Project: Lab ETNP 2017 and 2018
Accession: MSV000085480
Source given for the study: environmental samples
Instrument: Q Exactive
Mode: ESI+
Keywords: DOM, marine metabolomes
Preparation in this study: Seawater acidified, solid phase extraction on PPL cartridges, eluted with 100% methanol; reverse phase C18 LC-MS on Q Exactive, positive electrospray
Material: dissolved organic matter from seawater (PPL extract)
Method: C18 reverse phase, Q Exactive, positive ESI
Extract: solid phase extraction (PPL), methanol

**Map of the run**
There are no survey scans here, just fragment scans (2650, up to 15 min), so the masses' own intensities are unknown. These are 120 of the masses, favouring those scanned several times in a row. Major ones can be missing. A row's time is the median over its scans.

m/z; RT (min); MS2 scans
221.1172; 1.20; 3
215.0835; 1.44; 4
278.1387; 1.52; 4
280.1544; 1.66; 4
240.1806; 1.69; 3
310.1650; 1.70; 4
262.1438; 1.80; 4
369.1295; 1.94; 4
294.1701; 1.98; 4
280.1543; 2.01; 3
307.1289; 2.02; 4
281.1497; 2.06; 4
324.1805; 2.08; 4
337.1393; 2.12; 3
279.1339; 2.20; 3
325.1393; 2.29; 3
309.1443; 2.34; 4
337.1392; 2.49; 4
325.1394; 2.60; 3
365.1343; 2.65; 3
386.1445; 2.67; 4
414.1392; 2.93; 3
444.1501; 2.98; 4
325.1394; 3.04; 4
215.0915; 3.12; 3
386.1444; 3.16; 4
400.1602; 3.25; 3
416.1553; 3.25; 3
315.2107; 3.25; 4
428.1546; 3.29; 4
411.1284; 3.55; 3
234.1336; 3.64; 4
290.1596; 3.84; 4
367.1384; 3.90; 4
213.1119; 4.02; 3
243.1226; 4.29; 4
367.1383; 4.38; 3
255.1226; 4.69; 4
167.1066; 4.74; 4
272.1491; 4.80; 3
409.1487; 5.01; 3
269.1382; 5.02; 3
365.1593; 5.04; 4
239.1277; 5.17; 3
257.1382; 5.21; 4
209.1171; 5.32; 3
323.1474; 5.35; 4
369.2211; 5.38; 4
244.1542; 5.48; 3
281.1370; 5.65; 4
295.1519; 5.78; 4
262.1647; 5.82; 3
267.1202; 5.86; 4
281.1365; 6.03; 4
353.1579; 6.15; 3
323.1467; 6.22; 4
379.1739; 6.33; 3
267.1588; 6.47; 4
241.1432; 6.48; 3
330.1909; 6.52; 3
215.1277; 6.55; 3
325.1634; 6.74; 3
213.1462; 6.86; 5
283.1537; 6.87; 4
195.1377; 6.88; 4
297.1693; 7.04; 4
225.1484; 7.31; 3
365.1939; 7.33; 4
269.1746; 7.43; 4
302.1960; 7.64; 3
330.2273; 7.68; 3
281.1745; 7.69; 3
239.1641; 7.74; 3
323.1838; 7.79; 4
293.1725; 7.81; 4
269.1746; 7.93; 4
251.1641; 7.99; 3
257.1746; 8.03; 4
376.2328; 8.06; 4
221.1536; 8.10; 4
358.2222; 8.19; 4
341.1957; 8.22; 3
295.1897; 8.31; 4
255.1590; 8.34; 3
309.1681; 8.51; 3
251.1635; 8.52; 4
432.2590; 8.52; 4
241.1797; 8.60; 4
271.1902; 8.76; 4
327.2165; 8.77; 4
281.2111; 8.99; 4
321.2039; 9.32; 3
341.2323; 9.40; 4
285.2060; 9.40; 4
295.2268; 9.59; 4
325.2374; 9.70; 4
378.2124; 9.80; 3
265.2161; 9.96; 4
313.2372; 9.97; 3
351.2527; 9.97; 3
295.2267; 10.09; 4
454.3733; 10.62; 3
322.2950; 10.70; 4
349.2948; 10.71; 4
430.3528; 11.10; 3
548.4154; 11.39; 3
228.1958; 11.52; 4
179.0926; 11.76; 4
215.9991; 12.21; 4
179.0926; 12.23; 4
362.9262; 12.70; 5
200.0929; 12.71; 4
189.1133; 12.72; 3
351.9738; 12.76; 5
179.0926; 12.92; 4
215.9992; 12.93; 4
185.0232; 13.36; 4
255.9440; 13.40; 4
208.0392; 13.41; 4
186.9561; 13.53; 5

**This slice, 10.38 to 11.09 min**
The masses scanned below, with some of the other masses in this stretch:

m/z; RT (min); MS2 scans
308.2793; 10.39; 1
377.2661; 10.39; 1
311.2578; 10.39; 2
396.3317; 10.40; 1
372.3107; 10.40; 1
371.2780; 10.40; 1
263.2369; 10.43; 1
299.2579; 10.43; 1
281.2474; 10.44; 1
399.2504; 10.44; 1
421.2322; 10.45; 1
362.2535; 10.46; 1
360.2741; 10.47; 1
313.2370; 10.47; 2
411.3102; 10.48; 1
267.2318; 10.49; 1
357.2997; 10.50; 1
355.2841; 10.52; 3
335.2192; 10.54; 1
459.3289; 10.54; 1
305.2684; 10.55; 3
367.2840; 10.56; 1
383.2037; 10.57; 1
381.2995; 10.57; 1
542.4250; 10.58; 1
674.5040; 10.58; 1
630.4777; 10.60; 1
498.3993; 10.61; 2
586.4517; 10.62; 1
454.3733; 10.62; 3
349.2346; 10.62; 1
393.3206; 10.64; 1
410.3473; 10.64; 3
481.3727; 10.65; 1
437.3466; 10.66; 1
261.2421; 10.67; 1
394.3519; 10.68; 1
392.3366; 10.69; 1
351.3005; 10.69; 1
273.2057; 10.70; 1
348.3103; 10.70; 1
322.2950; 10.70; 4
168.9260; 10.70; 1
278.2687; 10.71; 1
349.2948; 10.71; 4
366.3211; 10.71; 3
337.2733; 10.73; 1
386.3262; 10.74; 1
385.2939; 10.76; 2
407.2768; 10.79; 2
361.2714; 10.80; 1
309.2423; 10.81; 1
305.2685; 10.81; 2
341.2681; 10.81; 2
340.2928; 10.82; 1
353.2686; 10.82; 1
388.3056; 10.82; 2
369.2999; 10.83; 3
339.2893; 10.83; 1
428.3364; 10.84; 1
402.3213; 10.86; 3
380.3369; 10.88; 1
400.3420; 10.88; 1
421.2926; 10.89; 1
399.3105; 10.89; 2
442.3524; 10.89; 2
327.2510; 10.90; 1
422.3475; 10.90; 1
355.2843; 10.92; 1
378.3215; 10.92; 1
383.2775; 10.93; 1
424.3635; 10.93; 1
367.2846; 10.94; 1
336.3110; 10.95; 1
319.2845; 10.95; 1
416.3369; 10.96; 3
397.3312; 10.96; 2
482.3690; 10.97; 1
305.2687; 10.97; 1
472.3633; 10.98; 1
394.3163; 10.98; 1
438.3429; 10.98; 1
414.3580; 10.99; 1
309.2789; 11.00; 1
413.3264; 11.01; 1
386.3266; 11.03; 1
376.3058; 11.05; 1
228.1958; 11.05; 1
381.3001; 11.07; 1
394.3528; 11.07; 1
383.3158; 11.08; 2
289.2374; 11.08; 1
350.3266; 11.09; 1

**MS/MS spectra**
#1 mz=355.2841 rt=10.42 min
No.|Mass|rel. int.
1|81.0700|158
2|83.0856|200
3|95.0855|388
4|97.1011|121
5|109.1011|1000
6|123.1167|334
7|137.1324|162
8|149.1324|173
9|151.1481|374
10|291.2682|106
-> Level 3: related to the [M+H]+ ion of Lactobacillic acid, CCCCCCC1CC1CCCCCCCCCC(=O)O, with +C2H2O2 (+58.0055 Da). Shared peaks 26, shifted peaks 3. Ion C21H39O4+, neutral C21H38O4. The formula is firmer than the structure.
Assigned peaks:
81.0700: C6H9+
83.0856: C6H11+
95.0855: C7H11+
97.1011: C7H13+
109.1011: C8H13+
137.1324: C10H17+
149.1324: C11H17+
151.1481: C11H19+

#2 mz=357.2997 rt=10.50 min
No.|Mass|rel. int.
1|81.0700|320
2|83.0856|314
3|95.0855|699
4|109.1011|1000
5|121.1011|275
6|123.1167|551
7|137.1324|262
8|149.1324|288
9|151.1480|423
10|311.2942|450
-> C21H41O4+; most likely C21H40O4 as [M+H]+. No structure assigned.
Assigned peaks:
81.0700: C6H9+
83.0856: C6H11+
95.0855: C7H11+
109.1011: C8H13+
137.1324: C10H17+
149.1324: C11H17+
151.1480: C11H19+
311.2942: C20H39O2+

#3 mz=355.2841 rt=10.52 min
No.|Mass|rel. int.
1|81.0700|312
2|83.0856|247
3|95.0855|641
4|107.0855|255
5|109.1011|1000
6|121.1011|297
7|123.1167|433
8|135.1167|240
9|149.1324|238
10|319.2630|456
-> The ion is C21H39O4+.
Assigned peaks:
81.0700: C6H9+
83.0856: C6H11+
95.0855: C7H11+
107.0855: C8H11+
109.1011: C8H13+
135.1167: C10H15+
149.1324: C11H17+
319.2630: C21H35O2+

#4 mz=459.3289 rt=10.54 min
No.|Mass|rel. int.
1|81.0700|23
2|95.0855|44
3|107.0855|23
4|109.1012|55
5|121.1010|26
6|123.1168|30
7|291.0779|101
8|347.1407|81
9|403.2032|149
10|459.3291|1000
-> Low-mass fragments fit 109.1012 C8H13+, 107.0855 C8H11+, 95.0855 C7H11+, 81.0700 C6H9+. No confident formula. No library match.

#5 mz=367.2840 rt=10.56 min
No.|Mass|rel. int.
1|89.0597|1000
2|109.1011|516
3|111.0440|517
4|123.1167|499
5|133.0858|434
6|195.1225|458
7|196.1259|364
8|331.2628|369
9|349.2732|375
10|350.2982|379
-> The ion is C22H39O4+.
Assigned peaks:
109.1011: C8H13+
111.0440: C6H7O2+
331.2628: C22H35O2+
349.2732: C22H37O3+

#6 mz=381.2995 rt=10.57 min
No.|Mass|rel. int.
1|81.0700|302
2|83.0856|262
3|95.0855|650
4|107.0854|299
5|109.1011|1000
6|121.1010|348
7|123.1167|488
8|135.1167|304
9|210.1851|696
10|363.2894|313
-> The ion is C23H41O4+.
Assigned peaks:
81.0700: C6H9+
83.0856: C6H11+
95.0855: C7H11+
107.0854: C8H11+
109.1011: C8H13+
135.1167: C10H15+
363.2894: C23H39O3+

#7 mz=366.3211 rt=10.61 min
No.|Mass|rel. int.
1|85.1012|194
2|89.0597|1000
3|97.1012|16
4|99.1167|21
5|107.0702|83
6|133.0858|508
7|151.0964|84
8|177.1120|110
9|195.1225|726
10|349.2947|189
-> C19H44NO5+; most likely C19H40O5 as [M+NH4]+. No structure assigned.
Structure candidates for C19H40O5 [M+NH4]+, most likely first:
2-[2-[2-(2-undecoxyethoxy)ethoxy]ethoxy]ethanol, CCCCCCCCCCCOCCOCCOCCOCCO, p=0.49
not listed, p=0.51
Assigned peaks:
85.1012: C6H13+
107.0702: C4H11O3+
151.0964: C6H15O4+
195.1225: C8H19O5+
349.2947: C19H41O5+

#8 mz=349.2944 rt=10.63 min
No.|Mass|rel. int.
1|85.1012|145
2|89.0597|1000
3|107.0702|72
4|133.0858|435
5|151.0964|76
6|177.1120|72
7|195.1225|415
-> The ion is C19H41O5+.
Assigned peaks:
85.1012: C6H13+
107.0702: C4H11O3+
151.0964: C6H15O4+
195.1225: C8H19O5+

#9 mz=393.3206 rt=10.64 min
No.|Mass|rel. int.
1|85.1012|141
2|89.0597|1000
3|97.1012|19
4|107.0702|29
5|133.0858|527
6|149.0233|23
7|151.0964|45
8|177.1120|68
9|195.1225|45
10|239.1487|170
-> Tentatively 2-[2-[2-[2-(2-undecoxyethoxy)ethoxy]ethoxy]ethoxy]ethanol, CCCCCCCCCCCOCCOCCOCCOCCOCCO or a related isomer (C21H44O6, [M+H]+). Class: Organooxygen compounds.
Assigned peaks:
85.1012: C6H13+
151.0964: C6H15O4+
195.1225: C8H19O5+
239.1487: C10H23O6+

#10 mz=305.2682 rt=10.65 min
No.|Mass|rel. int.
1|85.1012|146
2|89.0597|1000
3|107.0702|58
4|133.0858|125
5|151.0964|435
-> [M+H]+ of C17H36O4; probably 2-[2-(2-undecoxyethoxy)ethoxy]ethanol, CCCCCCCCCCCOCCOCCOCCO or a near isomer.
Assigned peaks:
85.1012: C6H13+
107.0702: C4H11O3+
151.0964: C6H15O4+

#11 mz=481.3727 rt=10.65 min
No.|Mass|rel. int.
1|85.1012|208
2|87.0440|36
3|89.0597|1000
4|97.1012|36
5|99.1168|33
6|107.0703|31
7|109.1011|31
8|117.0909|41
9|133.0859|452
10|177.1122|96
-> The ion is C25H53O8+. Class: Organooxygen compounds.
Assigned peaks:
85.1012: C6H13+
89.0597: C4H9O2+
117.0909: C6H13O2+
177.1122: C8H17O4+

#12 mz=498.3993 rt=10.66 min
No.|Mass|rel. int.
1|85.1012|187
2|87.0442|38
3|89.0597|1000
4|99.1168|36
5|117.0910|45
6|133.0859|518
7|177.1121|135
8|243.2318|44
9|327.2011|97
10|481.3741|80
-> Tentatively CCCCCCCCCCCOCCOCCOCCOCCOCCOCCOCCO or a related isomer (C25H52O8, [M+NH4]+).
Assigned peaks:
85.1012: C6H13+
89.0597: C4H9O2+
117.0910: C6H13O2+
177.1121: C8H17O4+
243.2318: C15H31O2+
327.2011: C14H31O8+
481.3741: C25H53O8+

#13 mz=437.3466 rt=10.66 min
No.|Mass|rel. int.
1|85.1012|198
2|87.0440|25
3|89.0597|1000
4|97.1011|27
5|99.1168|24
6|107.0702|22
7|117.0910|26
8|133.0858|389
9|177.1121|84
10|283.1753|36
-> Tentatively CCCCCCCCCCCOCCOCCOCCOCCOCCOCCO or a related isomer (C23H48O7, [M+H]+).
Assigned peaks:
85.1012: C6H13+
89.0597: C4H9O2+
177.1121: C8H17O4+

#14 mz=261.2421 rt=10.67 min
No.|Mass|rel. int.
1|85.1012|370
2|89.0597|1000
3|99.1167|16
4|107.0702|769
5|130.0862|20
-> [M+H]+ of C15H32O3; probably 2-(2-undecoxyethoxy)ethanol, CCCCCCCCCCCOCCOCCO or a near isomer. Class: Organooxygen compounds.
Assigned peaks:
85.1012: C6H13+
107.0702: C4H11O3+

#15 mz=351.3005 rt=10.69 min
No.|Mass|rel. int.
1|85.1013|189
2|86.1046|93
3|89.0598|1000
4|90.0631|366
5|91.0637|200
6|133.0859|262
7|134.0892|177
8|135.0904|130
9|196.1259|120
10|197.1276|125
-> Low-mass fragments fit 89.0598 C4H9O2+, 85.1013 C6H13+. No confident formula. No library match.

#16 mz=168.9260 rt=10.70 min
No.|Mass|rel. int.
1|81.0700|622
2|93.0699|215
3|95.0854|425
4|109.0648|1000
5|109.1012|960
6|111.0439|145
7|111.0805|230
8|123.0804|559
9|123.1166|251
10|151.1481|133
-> No confident formula. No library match.

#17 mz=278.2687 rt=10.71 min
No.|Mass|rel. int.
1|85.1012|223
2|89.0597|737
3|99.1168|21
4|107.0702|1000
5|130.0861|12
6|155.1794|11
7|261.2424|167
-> Comes out with scan 14, and together they fit one molecule, C15H32O3, as [M+H]+ there and [M+NH4]+ here. That would make the ion C15H36NO3+.
Structure candidates for C15H32O3 [M+NH4]+, most likely first:
2-(2-undecoxyethoxy)ethanol, CCCCCCCCCCCOCCOCCO, p=0.40
2-[2-(9-methyldecoxy)ethoxy]ethanol, CC(C)CCCCCCCCOCCOCCO, p=0.05
not listed, p=0.55
Assigned peaks:
85.1012: C6H13+
107.0702: C4H11O3+
261.2424: C15H33O3+

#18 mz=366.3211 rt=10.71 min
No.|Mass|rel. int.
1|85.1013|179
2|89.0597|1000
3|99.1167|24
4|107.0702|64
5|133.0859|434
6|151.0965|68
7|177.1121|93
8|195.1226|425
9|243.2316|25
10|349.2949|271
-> C19H44NO5+; most likely C19H40O5 as [M+NH4]+. No structure assigned.
Structure candidates for C19H40O5 [M+NH4]+, most likely first:
2-[2-[2-(2-undecoxyethoxy)ethoxy]ethoxy]ethanol, CCCCCCCCCCCOCCOCCOCCOCCO, p=0.49
not listed, p=0.51
Assigned peaks:
85.1013: C6H13+
107.0702: C4H11O3+
151.0965: C6H15O4+
195.1226: C8H19O5+
349.2949: C19H41O5+

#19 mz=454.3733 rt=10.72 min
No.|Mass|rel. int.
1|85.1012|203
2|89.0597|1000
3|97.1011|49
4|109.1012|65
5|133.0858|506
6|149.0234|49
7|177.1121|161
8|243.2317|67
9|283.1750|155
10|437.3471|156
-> Comes out with scan 13, and together they fit one molecule, C23H48O7, as [M+H]+ there and [M+NH4]+ here. Tentatively CCCCCCCCCCCOCCOCCOCCOCCOCCOCCO or a related isomer (C23H48O7, [M+NH4]+). Class: Organooxygen compounds.
Assigned peaks:
85.1012: C6H13+
89.0597: C4H9O2+
97.1011: C7H13+
109.1012: C8H13+
177.1121: C8H17O4+
243.2317: C15H31O2+
283.1750: C12H27O7+
437.3471: C23H49O7+

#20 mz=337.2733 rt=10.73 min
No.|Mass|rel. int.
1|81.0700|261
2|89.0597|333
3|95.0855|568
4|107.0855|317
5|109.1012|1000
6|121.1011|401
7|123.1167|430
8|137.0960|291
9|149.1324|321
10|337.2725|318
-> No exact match. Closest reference: FA 20:2 ([M+H]+ 309.2788), shifted by +27.9949 (+CO). 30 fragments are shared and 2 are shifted. So [M+H]+ of C21H36O3. The formula is firmer than the structure.
Assigned peaks:
81.0700: C6H9+
95.0855: C7H11+
107.0855: C8H11+
109.1012: C8H13+
149.1324: C11H17+
337.2725: C21H37O3+ (precursor)

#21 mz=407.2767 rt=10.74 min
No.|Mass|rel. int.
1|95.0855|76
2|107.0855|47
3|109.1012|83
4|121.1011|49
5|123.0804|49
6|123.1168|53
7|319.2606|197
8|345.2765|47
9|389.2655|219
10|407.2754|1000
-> C22H40NaO5+; most likely C22H40O5 as [M+Na]+. No structure assigned. This ion alone may not settle the call.
Assigned peaks:
95.0855: C7H11+
107.0855: C8H11+
109.1012: C8H13+
319.2606: C19H36NaO2+
345.2765: C21H38NaO2+
389.2655: C22H38NaO4+
407.2754: C22H40NaO5+ (precursor)

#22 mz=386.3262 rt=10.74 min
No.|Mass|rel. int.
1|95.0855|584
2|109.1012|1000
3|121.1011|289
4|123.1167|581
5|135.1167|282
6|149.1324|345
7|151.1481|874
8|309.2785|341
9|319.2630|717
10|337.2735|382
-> The ion is C22H44NO4+.
Assigned peaks:
95.0855: C7H11+
109.1012: C8H13+
135.1167: C10H15+
149.1324: C11H17+
151.1481: C11H19+
309.2785: C20H37O2+
319.2630: C21H35O2+
337.2735: C21H37O3+

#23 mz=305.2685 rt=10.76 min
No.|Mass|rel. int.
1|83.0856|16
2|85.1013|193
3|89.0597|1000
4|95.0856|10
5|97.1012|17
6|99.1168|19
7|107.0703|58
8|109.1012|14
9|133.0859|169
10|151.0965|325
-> The ion is C17H37O4+. Class: Organooxygen compounds.
Assigned peaks:
85.1013: C6H13+
107.0703: C4H11O3+
151.0965: C6H15O4+

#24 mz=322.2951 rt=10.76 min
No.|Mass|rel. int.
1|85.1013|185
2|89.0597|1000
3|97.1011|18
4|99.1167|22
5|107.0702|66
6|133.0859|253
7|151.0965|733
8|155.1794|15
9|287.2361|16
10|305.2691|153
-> Tentatively 2-[2-(2-undecoxyethoxy)ethoxy]ethanol, CCCCCCCCCCCOCCOCCOCCO or a related isomer (C17H36O4, [M+NH4]+).
Assigned peaks:
85.1013: C6H13+
107.0702: C4H11O3+
151.0965: C6H15O4+
305.2691: C17H37O4+

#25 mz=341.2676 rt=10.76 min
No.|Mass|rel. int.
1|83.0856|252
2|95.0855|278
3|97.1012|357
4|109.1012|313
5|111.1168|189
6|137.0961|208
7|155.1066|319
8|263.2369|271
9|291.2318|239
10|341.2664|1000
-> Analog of FA 18:2 ethyl ester; mass difference +31.9898, +O2. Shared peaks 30, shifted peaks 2. So [M+H]+ of C20H36O4. The scaffold is a hypothesis.
Assigned peaks:
83.0856: C6H11+
95.0855: C7H11+
97.1012: C7H13+
109.1012: C8H13+
111.1168: C8H15+
155.1066: C9H15O2+
263.2369: C18H31O+
341.2664: C20H37O4+ (precursor)

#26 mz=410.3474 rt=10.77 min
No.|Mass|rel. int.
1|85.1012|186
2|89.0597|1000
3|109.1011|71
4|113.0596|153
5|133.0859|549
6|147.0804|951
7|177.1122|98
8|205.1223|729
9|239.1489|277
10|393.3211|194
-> Comes out with scan 9, and together they fit one molecule, C21H44O6, as [M+H]+ there and [M+NH4]+ here. That would make the ion C21H48NO6+.
Structure candidates for C21H44O6 [M+NH4]+, most likely first:
2-[2-[2-[2-(2-undecoxyethoxy)ethoxy]ethoxy]ethoxy]ethanol, CCCCCCCCCCCOCCOCCOCCOCCOCCO, p=0.38
not listed, p=0.62
Assigned peaks:
85.1012: C6H13+
109.1011: C8H13+
113.0596: C6H9O2+
147.0804: C10H11O+
239.1489: C10H23O6+
393.3211: C21H45O6+

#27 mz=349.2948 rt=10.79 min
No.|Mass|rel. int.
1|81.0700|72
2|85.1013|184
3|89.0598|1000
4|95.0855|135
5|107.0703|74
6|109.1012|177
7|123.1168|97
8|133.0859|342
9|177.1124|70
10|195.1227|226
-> Tentatively 2-[2-[2-(2-undecoxyethoxy)ethoxy]ethoxy]ethanol, CCCCCCCCCCCOCCOCCOCCOCCO or a related isomer (C19H40O5, [M+H]+). Class: Organooxygen compounds.
Assigned peaks:
81.0700: C6H9+
85.1013: C6H13+
95.0855: C7H11+
107.0703: C4H11O3+
109.1012: C8H13+
195.1227: C8H19O5+

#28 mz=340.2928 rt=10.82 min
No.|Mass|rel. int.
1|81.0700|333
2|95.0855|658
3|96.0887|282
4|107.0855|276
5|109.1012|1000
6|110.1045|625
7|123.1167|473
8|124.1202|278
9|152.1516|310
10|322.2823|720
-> Probably MG 18:1, C21H40O4, as [M+H-H2O]+. What was isolated is the M+1 isotope of that ion.

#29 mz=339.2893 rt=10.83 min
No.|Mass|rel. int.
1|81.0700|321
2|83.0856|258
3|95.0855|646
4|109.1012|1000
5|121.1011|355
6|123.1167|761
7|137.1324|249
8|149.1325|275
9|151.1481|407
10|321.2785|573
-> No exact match. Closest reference: FA 18:2 ([M+H]+ 281.2475), shifted by +58.0419 (+C3H6O). (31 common, 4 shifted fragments) That gives C21H38O3 ([M+H]+). Treat the relationship as a lead only.
Assigned peaks:
81.0700: C6H9+
83.0856: C6H11+
95.0855: C7H11+
109.1012: C8H13+
137.1324: C10H17+
149.1325: C11H17+
151.1481: C11H19+
321.2785: C21H37O2+

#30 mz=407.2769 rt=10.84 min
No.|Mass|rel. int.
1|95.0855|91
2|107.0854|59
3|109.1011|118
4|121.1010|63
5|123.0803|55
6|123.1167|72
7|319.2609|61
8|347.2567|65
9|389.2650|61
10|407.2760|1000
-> Best ion formula, uncertain: C22H40NaO5+. This ion alone may not settle the call.
Assigned peaks:
95.0855: C7H11+
107.0854: C8H11+
109.1011: C8H13+
319.2609: C19H36NaO2+
389.2650: C22H38NaO4+
407.2760: C22H40NaO5+ (precursor)

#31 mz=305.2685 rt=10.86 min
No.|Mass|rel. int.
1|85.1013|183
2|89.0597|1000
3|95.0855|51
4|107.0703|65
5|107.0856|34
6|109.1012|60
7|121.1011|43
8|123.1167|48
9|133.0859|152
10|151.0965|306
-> [M+H]+ of C17H36O4; probably 2-[2-(2-undecoxyethoxy)ethoxy]ethanol, CCCCCCCCCCCOCCOCCOCCO or a near isomer. Class: Organooxygen compounds.
Assigned peaks:
85.1013: C6H13+
95.0855: C7H11+
107.0703: C4H11O3+
109.1012: C8H13+
151.0965: C6H15O4+

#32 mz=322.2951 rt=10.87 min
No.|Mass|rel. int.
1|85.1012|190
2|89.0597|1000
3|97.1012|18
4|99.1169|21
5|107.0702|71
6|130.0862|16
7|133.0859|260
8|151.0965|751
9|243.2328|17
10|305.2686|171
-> Tentatively 2-[2-(2-undecoxyethoxy)ethoxy]ethanol, CCCCCCCCCCCOCCOCCOCCO or a related isomer (C17H36O4, [M+NH4]+).
Assigned peaks:
85.1012: C6H13+
107.0702: C4H11O3+
151.0965: C6H15O4+
305.2686: C17H37O4+

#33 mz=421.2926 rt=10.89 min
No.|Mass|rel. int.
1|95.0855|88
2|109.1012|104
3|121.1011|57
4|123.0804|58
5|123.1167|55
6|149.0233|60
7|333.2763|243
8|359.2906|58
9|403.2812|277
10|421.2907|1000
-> C23H42NaO5+; most likely C23H42O5 as [M+Na]+. No structure assigned. This ion alone may not settle the call.
Assigned peaks:
95.0855: C7H11+
109.1012: C8H13+
333.2763: C20H38NaO2+
403.2812: C23H40NaO4+
421.2907: C23H42NaO5+ (precursor)

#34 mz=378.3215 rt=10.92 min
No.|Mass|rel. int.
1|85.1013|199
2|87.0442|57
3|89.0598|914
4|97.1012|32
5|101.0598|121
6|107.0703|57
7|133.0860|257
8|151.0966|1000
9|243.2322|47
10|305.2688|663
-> C20H44NO5+; most likely C20H40O5 as [M+NH4]+. No structure assigned.
Structure candidates for C20H40O5 [M+NH4]+, most likely first:
CCCCCCCCCCCCCOCCOCCOCCOC=O (in silico), p=0.18
not listed, p=0.82
Assigned peaks:
85.1013: C6H13+
87.0442: C4H7O2+
101.0598: C5H9O2+
107.0703: C4H11O3+
151.0966: C6H15O4+
243.2322: C15H31O2+
305.2688: C17H37O4+

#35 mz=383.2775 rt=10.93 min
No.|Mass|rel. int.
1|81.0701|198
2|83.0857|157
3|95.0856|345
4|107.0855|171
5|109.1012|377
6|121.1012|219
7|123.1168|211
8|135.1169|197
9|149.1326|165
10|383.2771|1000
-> Appears at about the same time as scan 34, and together they fit one molecule, C20H40O5, as [M+NH4]+ there and [M+Na]+ here. Without that clue: C22H39O5+; most likely C22H38O5 as [M+H]+. No structure assigned.
Assigned peaks:
81.0701: C6H9+
83.0857: C6H11+
95.0856: C7H11+
107.0855: C8H11+
109.1012: C8H13+
135.1169: C10H15+
149.1326: C11H17+
383.2771: C22H39O5+ (precursor)

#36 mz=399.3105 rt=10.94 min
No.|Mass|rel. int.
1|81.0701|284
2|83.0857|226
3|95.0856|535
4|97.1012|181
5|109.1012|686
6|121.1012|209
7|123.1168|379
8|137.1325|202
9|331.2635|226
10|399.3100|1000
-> Comes out with scan 33, and the two masses fit one molecule, C23H42O5, as [M+Na]+ there and [M+H]+ here. So this ion is probably C23H43O5+.
Assigned peaks:
81.0701: C6H9+
83.0857: C6H11+
95.0856: C7H11+
97.1012: C7H13+
109.1012: C8H13+
137.1325: C10H17+
331.2635: C22H35O2+
399.3100: C23H43O5+ (precursor)

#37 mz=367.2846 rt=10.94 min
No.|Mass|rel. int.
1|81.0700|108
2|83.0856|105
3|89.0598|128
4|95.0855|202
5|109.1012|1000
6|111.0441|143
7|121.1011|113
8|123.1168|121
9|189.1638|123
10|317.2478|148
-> The ion is C22H39O4+.
Assigned peaks:
81.0700: C6H9+
83.0856: C6H11+
95.0855: C7H11+
109.1012: C8H13+
111.0441: C6H7O2+
189.1638: C14H21+
317.2478: C21H33O2+

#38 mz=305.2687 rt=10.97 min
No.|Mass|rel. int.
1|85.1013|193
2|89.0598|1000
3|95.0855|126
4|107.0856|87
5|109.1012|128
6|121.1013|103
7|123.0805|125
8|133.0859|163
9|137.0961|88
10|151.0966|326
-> Tentatively 2-[2-(2-undecoxyethoxy)ethoxy]ethanol, CCCCCCCCCCCOCCOCCOCCO or a related isomer (C17H36O4, [M+H]+).
Assigned peaks:
85.1013: C6H13+
95.0855: C7H11+
107.0856: C8H11+
109.1012: C8H13+
151.0966: C6H15O4+

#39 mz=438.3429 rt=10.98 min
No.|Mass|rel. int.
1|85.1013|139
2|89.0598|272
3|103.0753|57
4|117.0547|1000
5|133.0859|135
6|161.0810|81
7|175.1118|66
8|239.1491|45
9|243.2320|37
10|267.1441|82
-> C22H48NO7+; most likely C22H44O7 as [M+NH4]+. No structure assigned.
Structure candidates for C22H44O7 [M+NH4]+, most likely first:
CCCCCCCCCCCOCCOCCOCCOCCOCC(=O)OC (in silico), p=0.17
not listed, p=0.83
Assigned peaks:
85.1013: C6H13+
89.0598: C4H9O2+
103.0753: C5H11O2+
117.0547: C5H9O3+
161.0810: C7H13O4+
175.1118: C12H15O+
239.1491: C10H23O6+
267.1441: C11H23O7+

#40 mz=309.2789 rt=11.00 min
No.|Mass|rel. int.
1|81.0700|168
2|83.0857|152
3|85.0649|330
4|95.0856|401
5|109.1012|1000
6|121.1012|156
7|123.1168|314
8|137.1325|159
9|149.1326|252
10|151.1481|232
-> C20H37O2+; most likely C20H36O2 as [M+H]+. No structure assigned.
Assigned peaks:
81.0700: C6H9+
83.0857: C6H11+
85.0649: C5H9O+
95.0856: C7H11+
109.1012: C8H13+
137.1325: C10H17+
149.1326: C11H17+
151.1481: C11H19+

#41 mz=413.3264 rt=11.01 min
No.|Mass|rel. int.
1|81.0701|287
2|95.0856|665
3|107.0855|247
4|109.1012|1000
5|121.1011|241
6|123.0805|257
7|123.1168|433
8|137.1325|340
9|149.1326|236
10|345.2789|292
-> C24H45O5+; most likely C24H44O5 as [M+H]+. No structure assigned.
Assigned peaks:
81.0701: C6H9+
95.0856: C7H11+
107.0855: C8H11+
109.1012: C8H13+
137.1325: C10H17+
149.1326: C11H17+
345.2789: C23H37O2+

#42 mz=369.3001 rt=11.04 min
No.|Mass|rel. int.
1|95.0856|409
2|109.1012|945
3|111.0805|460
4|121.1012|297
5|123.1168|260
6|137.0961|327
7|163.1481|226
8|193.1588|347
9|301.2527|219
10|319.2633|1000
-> C22H41O4+; most likely C22H40O4 as [M+H]+. No structure assigned.
Assigned peaks:
95.0856: C7H11+
109.1012: C8H13+
111.0805: C7H11O+
163.1481: C12H19+
193.1588: C13H21O+
301.2527: C21H33O+
319.2633: C21H35O2+

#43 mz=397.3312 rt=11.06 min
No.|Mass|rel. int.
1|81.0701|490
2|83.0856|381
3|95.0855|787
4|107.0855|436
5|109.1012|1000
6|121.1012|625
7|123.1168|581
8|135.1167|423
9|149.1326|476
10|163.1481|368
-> C24H45O4+; most likely C24H44O4 as [M+H]+. No structure assigned.
Structure candidates for C24H44O4 [M+H]+, most likely first:
dimethyl (E)-docos-11-enedioate, COC(=O)CCCCCCCCCC=CCCCCCCCCCC(=O)OC, p=0.44
not listed, p=0.56
Assigned peaks:
81.0701: C6H9+
83.0856: C6H11+
95.0855: C7H11+
107.0855: C8H11+
109.1012: C8H13+
135.1167: C10H15+
149.1326: C11H17+
163.1481: C12H19+

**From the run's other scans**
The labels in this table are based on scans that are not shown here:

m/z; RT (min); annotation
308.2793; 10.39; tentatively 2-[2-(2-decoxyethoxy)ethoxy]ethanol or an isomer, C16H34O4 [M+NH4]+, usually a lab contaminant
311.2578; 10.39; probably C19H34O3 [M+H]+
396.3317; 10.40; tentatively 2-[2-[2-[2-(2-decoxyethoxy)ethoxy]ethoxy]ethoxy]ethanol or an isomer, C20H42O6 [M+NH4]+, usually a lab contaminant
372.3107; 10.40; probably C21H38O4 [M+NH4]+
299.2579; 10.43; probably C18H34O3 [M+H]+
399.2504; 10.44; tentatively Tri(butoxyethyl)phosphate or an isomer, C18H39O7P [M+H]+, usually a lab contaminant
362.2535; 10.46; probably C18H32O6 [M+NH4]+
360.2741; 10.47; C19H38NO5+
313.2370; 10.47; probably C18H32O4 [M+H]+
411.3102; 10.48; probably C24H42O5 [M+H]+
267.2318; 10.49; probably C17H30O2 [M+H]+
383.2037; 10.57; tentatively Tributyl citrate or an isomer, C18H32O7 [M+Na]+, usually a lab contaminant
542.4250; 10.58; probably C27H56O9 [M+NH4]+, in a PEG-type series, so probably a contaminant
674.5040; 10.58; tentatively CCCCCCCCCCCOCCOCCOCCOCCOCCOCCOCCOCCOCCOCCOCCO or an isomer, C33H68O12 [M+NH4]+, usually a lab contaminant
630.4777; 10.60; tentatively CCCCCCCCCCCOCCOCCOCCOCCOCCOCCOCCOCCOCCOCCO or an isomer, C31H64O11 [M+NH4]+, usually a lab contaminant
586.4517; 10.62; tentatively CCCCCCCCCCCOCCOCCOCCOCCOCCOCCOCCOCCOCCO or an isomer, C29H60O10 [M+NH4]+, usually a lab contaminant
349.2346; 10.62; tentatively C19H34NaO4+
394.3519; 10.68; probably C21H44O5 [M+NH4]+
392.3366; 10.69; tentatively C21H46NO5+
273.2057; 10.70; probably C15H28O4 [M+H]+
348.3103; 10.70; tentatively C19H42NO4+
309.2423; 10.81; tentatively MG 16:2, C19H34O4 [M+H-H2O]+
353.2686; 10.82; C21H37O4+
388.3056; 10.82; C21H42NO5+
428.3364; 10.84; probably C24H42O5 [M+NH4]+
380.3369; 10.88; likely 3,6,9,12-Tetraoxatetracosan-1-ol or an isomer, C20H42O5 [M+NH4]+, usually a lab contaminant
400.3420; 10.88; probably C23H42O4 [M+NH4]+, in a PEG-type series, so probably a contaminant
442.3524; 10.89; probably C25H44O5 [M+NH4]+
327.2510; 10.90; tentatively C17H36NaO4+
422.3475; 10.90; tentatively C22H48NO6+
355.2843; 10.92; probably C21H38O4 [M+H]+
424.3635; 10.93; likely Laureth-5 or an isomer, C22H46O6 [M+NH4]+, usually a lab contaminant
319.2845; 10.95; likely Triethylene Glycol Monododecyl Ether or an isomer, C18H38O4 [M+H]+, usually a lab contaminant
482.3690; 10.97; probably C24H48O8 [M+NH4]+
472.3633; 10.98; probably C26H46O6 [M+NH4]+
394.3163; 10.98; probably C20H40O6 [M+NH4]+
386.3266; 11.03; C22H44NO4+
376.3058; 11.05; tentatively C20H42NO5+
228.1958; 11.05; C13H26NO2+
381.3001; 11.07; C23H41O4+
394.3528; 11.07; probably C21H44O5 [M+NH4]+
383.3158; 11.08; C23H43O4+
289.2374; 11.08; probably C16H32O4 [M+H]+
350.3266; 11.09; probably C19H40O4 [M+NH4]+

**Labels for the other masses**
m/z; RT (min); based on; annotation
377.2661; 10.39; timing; probably [M+Na]+ of the molecule that gives 372.3107 (C21H38O4)
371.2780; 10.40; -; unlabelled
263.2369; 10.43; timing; probably [M+H-2H2O]+ of the molecule that gives 299.2579 (C18H34O3)
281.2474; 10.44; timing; probably [M+H-H2O]+ of the molecule that gives 299.2579 (C18H34O3)
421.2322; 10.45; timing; probably [M+Na]+ of the molecule that gives 399.2504 (tentatively Tri(butoxyethyl)phosphate or an isomer), usually a lab contaminant
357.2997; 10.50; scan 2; probably C21H40O4 [M+H]+
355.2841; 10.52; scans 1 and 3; probably C21H38O4 [M+H]+
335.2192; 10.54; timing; probably [M+Na]+ of the molecule that gives 313.2370 (C18H32O4)
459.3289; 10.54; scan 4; unlabelled
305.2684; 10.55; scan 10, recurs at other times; likely 2-[2-(2-undecoxyethoxy)ethoxy]ethanol or an isomer, C17H36O4 [M+H]+, usually a lab contaminant (perhaps background, or a peak's tail)
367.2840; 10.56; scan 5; C22H39O4+
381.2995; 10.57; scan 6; C23H41O4+
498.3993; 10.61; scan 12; tentatively CCCCCCCCCCCOCCOCCOCCOCCOCCOCCOCCO or an isomer, C25H52O8 [M+NH4]+, usually a lab contaminant
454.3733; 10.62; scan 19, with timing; probably [M+NH4]+ of the molecule that gives 437.3466 (tentatively CCCCCCCCCCCOCCOCCOCCOCCOCCOCCO or an isomer), usually a lab contaminant
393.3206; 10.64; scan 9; tentatively 2-[2-[2-[2-(2-undecoxyethoxy)ethoxy]ethoxy]ethoxy]ethanol or an isomer, C21H44O6 [M+H]+, usually a lab contaminant
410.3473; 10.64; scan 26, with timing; probably [M+NH4]+ of the molecule that gives 393.3206 (C21H44O6), usually a lab contaminant
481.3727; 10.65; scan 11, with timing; probably [M+H]+ of the molecule that gives 498.3993 (tentatively CCCCCCCCCCCOCCOCCOCCOCCOCCOCCOCCO or an isomer), usually a lab contaminant
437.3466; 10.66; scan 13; tentatively CCCCCCCCCCCOCCOCCOCCOCCOCCOCCO or an isomer, C23H48O7 [M+H]+, usually a lab contaminant
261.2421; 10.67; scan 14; likely 2-(2-undecoxyethoxy)ethanol or an isomer, C15H32O3 [M+H]+, usually a lab contaminant
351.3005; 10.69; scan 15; unlabelled
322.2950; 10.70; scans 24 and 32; tentatively 2-[2-(2-undecoxyethoxy)ethoxy]ethanol or an isomer, C17H36O4 [M+NH4]+, usually a lab contaminant
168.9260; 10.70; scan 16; unlabelled
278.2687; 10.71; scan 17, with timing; probably [M+NH4]+ of the molecule that gives 261.2421 (likely 2-(2-undecoxyethoxy)ethanol or an isomer), usually a lab contaminant
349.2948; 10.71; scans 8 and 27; tentatively 2-[2-[2-(2-undecoxyethoxy)ethoxy]ethoxy]ethanol or an isomer, C19H40O5 [M+H]+, usually a lab contaminant
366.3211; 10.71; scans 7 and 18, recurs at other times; probably C19H40O5 [M+NH4]+ (perhaps background, or a peak's tail)
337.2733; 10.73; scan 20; probably C21H36O3 [M+H]+
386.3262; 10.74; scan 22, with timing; probably [M+NH4]+ of the molecule that gives 369.2999 (C22H40O4)
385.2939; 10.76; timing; probably [M+H]+ of the molecule that gives 407.2768 (C22H40O5)
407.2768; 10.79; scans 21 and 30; probably C22H40O5 [M+Na]+
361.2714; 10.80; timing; probably [M+Na]+ of the molecule that gives 339.2893 (C21H38O3)
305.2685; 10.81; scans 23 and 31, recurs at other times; likely 2-[2-(2-undecoxyethoxy)ethoxy]ethanol or an isomer, C17H36O4 [M+H]+, usually a lab contaminant (perhaps background, or a peak's tail)
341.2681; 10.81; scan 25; probably C20H36O4 [M+H]+, in a PEG-type series, so probably a contaminant
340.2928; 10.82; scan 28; perhaps an isotope peak of C21H39O3+
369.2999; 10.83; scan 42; probably C22H40O4 [M+H]+
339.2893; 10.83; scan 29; probably C21H38O3 [M+H]+
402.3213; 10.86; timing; probably [M+NH4]+ of the molecule that gives 407.2768 (C22H40O5)
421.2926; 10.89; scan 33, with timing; probably [M+Na]+ of the molecule that gives 399.3105 (C23H42O5)
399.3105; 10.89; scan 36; probably C23H42O5 [M+H]+
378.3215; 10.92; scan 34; probably C20H40O5 [M+NH4]+
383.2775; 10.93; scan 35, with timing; probably C22H38O5 [M+H]+, though it may just be [M+Na]+ of the molecule that gives 378.3215 (C20H40O5)
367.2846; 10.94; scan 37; C22H39O4+
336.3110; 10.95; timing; probably [M+NH4]+ of the molecule that gives 319.2845 (likely Triethylene Glycol Monododecyl Ether or an isomer), usually a lab contaminant
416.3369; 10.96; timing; probably [M+NH4]+ of the molecule that gives 399.3105 (C23H42O5)
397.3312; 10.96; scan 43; probably C24H44O4 [M+H]+
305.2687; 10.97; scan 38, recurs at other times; tentatively 2-[2-(2-undecoxyethoxy)ethoxy]ethanol or an isomer, C17H36O4 [M+H]+, usually a lab contaminant (perhaps background, or a peak's tail)
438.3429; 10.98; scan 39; probably C22H44O7 [M+NH4]+
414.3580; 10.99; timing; probably [M+NH4]+ of the molecule that gives 397.3312 (C24H44O4)
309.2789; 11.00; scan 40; probably C20H36O2 [M+H]+
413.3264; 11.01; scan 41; probably C24H44O5 [M+H]+

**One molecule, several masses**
- At 10.40 min, 2 masses probably come from one molecule, C21H38O4: 372.3107 [M+NH4]+ and 377.2661 [M+Na]+.
- At 10.43 min, 3 masses probably come from one molecule, C18H34O3: 299.2579 [M+H]+, 281.2474 [M+H-H2O]+ and 263.2369 [M+H-2H2O]+.
- At 10.44 min, 2 masses probably come from one molecule, tentatively Tri(butoxyethyl)phosphate or an isomer (C18H39O7P), usually a lab contaminant: 399.2504 [M+H]+ and 421.2322 [M+Na]+.
- At 10.47 min, 2 masses probably come from one molecule, C18H32O4: 313.2370 [M+H]+ and 335.2192 [M+Na]+.
- At 10.61 min, 2 masses probably come from one molecule, tentatively CCCCCCCCCCCOCCOCCOCCOCCOCCOCCOCCO or an isomer (C25H52O8), usually a lab contaminant: 498.3993 [M+NH4]+ and 481.3727 [M+H]+.
- At 10.64 min, 2 masses probably come from one molecule, tentatively 2-[2-[2-[2-(2-undecoxyethoxy)ethoxy]ethoxy]ethoxy]ethanol or an isomer (C21H44O6), usually a lab contaminant: 393.3206 [M+H]+ and 410.3473 [M+NH4]+.
- At 10.66 min, 2 masses probably come from one molecule, tentatively CCCCCCCCCCCOCCOCCOCCOCCOCCOCCO or an isomer (C23H48O7), usually a lab contaminant: 437.3466 [M+H]+ and 454.3733 [M+NH4]+.
- At 10.67 min, 2 masses probably come from one molecule, likely 2-(2-undecoxyethoxy)ethanol or an isomer (C15H32O3), usually a lab contaminant: 261.2421 [M+H]+ and 278.2687 [M+NH4]+.
- At 10.79 min, 3 masses probably come from one molecule, C22H40O5: 407.2768 [M+Na]+, 385.2939 [M+H]+ and 402.3213 [M+NH4]+.
- At 10.83 min, 2 masses probably come from one molecule, C22H40O4: 369.2999 [M+H]+ and 386.3262 [M+NH4]+.
- At 10.83 min, 2 masses probably come from one molecule, C21H38O3: 339.2893 [M+H]+ and 361.2714 [M+Na]+.
- At 10.89 min, 3 masses probably come from one molecule, C23H42O5: 399.3105 [M+H]+, 421.2926 [M+Na]+ and 416.3369 [M+NH4]+.
- At 10.95 min, 2 masses probably come from one molecule, likely Triethylene Glycol Monododecyl Ether or an isomer (C18H38O4), usually a lab contaminant: 319.2845 [M+H]+ and 336.3110 [M+NH4]+.
- At 10.96 min, 2 masses probably come from one molecule, C24H44O4: 397.3312 [M+H]+ and 414.3580 [M+NH4]+.